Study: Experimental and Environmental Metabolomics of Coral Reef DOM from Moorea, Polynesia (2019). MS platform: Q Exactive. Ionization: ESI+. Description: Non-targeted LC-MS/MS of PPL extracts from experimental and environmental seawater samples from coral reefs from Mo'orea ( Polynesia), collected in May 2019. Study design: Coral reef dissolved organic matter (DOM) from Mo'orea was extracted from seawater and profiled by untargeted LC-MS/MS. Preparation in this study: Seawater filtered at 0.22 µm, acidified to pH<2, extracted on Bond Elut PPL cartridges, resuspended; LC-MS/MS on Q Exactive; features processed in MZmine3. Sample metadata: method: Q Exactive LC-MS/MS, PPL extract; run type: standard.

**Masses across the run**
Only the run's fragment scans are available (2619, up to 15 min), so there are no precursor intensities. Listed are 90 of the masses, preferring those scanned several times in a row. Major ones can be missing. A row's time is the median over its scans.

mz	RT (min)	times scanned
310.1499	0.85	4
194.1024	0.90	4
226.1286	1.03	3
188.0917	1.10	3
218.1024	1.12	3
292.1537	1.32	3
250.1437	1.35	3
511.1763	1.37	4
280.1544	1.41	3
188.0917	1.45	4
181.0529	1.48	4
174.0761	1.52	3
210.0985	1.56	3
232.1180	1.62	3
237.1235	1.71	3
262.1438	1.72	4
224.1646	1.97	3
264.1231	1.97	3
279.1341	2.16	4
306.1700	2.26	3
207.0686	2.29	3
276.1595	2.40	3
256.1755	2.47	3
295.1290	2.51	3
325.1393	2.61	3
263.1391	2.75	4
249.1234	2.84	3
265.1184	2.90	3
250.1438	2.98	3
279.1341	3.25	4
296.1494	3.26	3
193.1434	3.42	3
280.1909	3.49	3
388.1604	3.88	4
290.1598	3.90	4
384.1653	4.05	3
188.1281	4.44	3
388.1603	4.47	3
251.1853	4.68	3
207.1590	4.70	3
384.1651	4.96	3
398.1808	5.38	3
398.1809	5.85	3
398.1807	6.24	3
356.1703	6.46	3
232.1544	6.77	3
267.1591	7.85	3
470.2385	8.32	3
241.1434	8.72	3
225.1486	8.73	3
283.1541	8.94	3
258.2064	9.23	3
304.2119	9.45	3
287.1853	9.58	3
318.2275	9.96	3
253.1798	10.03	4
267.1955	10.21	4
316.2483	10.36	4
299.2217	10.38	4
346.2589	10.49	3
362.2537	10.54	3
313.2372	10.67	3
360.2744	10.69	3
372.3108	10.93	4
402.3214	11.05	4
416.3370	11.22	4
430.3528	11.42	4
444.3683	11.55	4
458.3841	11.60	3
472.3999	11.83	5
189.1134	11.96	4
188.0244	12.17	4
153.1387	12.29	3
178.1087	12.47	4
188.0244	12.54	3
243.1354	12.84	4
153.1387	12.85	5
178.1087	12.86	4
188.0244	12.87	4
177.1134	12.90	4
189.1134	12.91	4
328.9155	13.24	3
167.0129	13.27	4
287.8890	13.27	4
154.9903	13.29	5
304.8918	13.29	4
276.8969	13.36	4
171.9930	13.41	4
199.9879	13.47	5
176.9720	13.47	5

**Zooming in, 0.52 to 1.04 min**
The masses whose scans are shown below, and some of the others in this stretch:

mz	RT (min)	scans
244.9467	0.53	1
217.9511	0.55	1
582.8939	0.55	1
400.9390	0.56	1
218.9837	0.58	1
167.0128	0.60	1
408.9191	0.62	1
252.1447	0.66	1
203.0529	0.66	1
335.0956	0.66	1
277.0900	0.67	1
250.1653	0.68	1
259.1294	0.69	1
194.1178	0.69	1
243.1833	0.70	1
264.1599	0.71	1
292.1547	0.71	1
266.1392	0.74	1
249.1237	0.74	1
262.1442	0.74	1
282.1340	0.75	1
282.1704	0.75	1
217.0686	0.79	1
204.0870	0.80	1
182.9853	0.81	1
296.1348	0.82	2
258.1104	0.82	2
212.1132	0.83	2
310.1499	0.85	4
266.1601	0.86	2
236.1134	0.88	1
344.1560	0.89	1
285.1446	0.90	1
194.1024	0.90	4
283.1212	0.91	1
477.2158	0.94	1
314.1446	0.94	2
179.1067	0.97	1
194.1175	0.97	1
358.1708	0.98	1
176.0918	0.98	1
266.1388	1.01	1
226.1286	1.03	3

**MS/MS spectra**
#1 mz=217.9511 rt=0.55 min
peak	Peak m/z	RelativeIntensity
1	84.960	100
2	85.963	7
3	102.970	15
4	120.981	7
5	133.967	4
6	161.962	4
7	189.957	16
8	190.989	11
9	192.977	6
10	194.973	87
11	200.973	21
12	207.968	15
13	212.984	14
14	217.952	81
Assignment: Likely inorganic or metal-containing ion. (p = 0.80)

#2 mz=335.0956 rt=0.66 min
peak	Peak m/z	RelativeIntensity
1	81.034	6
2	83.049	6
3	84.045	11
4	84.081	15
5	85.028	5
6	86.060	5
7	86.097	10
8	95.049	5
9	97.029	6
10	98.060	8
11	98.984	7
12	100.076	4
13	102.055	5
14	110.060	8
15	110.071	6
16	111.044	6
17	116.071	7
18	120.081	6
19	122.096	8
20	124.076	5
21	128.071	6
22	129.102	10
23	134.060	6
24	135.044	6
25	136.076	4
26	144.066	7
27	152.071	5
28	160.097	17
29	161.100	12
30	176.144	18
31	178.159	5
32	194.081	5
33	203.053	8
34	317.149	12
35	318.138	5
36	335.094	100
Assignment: Mass differences fit C5H8O4 to 203.053. Fragments with one fitting formula: 160.097 C7H14NO3+, 129.102 C6H13N2O+, 86.097 C5H12N+, 84.081 C5H10N+, 84.045 C4H6NO+. Commonly read as 86.097 (leucine or isoleucine immonium), 84.081 (lysine or pipecolate immonium), 84.045 (glutamate or glutamine fragment), though other structures fit.

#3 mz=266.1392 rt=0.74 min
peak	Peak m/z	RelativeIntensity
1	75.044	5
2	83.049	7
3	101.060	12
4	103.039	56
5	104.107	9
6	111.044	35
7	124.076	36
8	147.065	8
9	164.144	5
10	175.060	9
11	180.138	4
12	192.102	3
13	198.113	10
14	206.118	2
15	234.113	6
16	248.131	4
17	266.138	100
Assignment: Mass differences fit CH4O to 234.113. Tentative composition C14H20NO4+. (p = 0.85)

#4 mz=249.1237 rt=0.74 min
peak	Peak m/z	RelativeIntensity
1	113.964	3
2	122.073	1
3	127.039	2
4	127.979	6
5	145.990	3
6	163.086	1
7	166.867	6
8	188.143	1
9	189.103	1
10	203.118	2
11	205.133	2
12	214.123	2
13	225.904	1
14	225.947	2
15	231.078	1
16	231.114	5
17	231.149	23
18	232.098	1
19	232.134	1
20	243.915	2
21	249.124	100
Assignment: Mass differences fit H2O to 231.114. The ion is C13H17N2O3+. This scan alone may not settle the call.

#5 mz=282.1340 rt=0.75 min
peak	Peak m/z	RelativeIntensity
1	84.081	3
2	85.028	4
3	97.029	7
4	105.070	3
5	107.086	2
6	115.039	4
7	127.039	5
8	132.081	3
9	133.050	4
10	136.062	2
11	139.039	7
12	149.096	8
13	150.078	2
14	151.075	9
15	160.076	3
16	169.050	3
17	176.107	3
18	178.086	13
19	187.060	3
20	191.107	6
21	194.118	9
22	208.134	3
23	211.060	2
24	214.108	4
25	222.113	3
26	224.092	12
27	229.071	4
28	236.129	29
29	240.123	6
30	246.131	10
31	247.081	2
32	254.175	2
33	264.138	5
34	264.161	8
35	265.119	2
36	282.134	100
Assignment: Fragments: 236.129 C13H18NO3+, 224.092 C11H14NO4+, 178.086 C10H12NO2+. Likely formula C14H19NO5 ([M+H]+, ion C14H20NO5+). (p = 0.92)

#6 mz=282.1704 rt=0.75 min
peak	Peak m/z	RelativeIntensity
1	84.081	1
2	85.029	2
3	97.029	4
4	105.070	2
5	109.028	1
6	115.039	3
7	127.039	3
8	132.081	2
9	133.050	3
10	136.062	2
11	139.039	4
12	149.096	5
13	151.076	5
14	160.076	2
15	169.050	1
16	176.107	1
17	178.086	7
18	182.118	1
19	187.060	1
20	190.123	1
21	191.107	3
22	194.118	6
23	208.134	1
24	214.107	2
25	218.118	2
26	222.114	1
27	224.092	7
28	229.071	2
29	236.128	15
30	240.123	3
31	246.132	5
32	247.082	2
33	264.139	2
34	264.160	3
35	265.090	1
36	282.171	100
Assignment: Fragments: 236.128 C13H18NO3+, 224.092 C11H14NO4+, 194.118 C11H16NO2+, 178.086 C10H12NO2+, 151.076 C9H11O2+, 149.096 C10H13O+. The ion is C15H24NO4+. (p = 1.00)

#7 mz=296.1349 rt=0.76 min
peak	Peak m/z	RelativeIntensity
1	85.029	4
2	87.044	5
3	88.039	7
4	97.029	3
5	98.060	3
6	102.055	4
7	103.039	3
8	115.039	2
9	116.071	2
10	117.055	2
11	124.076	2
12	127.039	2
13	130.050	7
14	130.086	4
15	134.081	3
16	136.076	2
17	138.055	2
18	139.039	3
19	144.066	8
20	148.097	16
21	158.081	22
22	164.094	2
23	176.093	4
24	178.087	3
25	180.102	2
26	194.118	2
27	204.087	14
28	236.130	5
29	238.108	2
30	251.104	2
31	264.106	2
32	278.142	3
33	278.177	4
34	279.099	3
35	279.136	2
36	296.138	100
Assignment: Mass differences fit C6H10O5 to 134.081. Fragments with one fitting formula: 158.081 C7H12NO3+, 148.097 C6H14NO3+, 144.066 C6H10NO3+, 130.050 C5H8NO3+, 88.039 C3H6NO2+. Candidate ion formulas, none certain: C11H22NO8+ 0.26.

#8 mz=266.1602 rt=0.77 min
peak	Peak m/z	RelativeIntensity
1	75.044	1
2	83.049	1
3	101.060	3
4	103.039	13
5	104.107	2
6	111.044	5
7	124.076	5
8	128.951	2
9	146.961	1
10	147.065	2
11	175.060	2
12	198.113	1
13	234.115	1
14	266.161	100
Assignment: Mass differences fit C6H10O5 to 104.107. Likely formula C11H24NO6 ([M]+, ion C11H24NO6+). (p = 0.70)

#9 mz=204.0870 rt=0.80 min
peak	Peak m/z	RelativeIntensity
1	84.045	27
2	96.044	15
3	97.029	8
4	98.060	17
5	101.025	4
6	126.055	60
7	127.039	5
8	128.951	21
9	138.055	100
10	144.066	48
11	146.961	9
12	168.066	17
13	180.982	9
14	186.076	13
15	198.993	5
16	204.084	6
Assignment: Assigned product ions: 144.066 C6H10NO3+, 138.055 C7H8NO2+, 126.055 C6H8NO2+. The ion is C8H14NO5+. (p = 1.00) Likely class: Organooxygen compounds.

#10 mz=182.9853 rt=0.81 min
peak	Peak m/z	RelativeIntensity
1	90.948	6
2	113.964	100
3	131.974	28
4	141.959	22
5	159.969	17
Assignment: Likely inorganic or metal-containing ion. (p = 0.80)

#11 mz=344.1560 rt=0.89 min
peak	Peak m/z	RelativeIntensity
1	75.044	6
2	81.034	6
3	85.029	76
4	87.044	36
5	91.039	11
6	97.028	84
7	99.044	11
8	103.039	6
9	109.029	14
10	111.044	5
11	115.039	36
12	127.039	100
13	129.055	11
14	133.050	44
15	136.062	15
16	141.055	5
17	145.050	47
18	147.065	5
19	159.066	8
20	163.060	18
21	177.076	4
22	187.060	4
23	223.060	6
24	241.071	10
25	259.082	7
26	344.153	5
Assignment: Fragments: 127.039 C6H7O3+, 97.028 C5H5O2+, 85.029 C4H5O2+. Likely formula C12H22O10 ([M+NH4]+, ion C12H26NO10+). (p = 0.99)

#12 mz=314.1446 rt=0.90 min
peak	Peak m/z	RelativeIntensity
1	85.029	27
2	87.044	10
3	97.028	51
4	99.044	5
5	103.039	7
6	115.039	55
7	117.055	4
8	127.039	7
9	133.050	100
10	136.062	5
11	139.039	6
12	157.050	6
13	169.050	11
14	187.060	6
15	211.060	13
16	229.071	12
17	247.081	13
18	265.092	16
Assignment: Fragment formulas: 133.050 C5H9O4+, 115.039 C5H7O3+, 97.028 C5H5O2+. Likely formula C11H20O9 ([M+NH4]+, ion C11H24NO9+). (p = 0.98) Likely class: Organooxygen compounds.

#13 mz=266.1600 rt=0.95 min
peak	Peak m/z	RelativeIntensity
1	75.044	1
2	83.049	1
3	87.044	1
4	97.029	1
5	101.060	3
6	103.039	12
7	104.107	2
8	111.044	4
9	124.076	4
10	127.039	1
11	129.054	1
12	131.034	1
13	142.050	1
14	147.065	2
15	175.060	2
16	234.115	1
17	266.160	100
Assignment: Fragments: 111.044 C6H7O2+, 103.039 C4H7O3+. Tentative composition C11H24NO6+. (p = 0.82)

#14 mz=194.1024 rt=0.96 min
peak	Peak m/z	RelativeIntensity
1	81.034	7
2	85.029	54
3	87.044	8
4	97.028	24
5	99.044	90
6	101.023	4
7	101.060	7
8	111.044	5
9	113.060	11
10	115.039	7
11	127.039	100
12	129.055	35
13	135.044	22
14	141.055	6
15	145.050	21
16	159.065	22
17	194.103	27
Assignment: Likely formula C7H12O5 ([M+NH4]+, ion C7H16NO5+). (p = 0.98)

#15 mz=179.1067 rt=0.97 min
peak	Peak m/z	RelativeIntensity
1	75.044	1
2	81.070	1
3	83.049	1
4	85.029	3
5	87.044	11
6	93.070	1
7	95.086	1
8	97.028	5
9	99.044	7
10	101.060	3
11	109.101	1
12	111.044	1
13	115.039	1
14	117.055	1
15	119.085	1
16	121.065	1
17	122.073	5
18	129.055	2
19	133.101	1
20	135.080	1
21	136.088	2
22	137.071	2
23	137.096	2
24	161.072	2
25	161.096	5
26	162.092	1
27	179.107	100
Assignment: The ion is C11H15O2+. (p = 1.00)

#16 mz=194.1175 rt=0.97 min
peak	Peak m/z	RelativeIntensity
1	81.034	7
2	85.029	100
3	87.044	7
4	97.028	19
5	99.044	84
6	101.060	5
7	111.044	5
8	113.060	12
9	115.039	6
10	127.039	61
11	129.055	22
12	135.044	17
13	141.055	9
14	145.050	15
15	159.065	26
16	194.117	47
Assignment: Mass differences fit C3H9N to 135.044. Fragments with one fitting formula: 113.060 C6H9O2+, 99.044 C5H7O2+, 97.028 C5H5O2+, 85.029 C4H5O2+, 81.034 C5H5O+.

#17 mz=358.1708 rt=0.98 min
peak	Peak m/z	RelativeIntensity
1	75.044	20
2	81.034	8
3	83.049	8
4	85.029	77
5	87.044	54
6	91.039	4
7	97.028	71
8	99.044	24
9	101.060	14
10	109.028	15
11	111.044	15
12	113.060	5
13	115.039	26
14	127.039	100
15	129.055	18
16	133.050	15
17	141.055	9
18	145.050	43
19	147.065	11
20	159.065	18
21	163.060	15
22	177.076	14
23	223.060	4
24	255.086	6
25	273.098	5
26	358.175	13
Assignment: Likely formula C13H24O10 ([M+NH4]+, ion C13H28NO10+). (p = 0.99) Likely class: Organooxygen compounds.

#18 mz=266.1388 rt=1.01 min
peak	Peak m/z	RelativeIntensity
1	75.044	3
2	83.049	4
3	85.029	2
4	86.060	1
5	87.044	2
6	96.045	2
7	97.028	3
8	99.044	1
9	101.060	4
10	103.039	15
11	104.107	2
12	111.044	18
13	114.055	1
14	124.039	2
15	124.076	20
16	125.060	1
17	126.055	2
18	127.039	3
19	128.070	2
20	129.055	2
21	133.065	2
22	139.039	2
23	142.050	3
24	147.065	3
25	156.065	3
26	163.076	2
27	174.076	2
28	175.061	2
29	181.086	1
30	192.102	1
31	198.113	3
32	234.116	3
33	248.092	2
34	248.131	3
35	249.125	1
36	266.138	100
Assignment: Fragments: 156.065 C7H10NO3+, 124.076 C7H10NO+, 111.044 C6H7O2+, 103.039 C4H7O3+, 101.060 C5H9O2+, 83.049 C5H7O+. The ion is C14H20NO4+. (p = 0.99)

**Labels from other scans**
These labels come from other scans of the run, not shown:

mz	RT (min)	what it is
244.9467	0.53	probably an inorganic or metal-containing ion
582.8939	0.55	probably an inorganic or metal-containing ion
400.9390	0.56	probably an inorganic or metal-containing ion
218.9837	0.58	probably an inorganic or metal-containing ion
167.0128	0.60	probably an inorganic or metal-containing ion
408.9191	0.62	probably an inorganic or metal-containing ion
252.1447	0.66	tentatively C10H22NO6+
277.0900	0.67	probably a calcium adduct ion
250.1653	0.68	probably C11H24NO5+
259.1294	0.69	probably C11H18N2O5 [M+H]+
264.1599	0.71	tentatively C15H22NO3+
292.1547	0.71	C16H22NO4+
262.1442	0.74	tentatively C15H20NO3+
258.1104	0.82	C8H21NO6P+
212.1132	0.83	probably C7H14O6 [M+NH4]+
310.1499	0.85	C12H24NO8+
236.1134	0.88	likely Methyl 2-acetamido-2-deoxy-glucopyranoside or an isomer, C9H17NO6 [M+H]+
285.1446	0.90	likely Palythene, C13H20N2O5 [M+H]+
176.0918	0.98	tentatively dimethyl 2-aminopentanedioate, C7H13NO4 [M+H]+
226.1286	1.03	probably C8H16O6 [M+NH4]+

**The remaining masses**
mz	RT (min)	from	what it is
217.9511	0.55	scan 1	probably an inorganic or metal-containing ion
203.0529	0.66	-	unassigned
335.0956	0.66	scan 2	unassigned
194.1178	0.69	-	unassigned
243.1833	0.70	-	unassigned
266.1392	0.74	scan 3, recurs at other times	tentatively C14H20NO4+ (perhaps background, or a peak's tail)
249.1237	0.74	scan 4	probably C13H17N2O3+
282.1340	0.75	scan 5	probably C14H19NO5 [M+H]+
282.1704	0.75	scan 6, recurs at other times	C15H24NO4+ (perhaps background, or a peak's tail)
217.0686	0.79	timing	probably [M+Na]+ of the molecule that gives 212.1132 (C7H14O6)
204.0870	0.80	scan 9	C8H14NO5+
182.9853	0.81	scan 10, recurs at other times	probably an inorganic or metal-containing ion (perhaps background, or a peak's tail)
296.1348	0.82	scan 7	unassigned
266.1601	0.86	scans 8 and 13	probably C11H24NO6 [M]+
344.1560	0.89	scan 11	probably C12H22O10 [M+NH4]+
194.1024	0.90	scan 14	probably C7H12O5 [M+NH4]+
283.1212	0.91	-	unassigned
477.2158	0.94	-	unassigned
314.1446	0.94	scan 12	probably C11H20O9 [M+NH4]+
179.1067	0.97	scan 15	C11H15O2+
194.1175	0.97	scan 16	unassigned
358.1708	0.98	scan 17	probably C13H24O10 [M+NH4]+
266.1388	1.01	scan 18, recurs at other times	C14H20NO4+ (perhaps background, or a peak's tail)

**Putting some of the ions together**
- At 0.83 min, 2 masses probably come from one molecule, C7H14O6: 212.1132 [M+NH4]+ and 217.0686 [M+Na]+.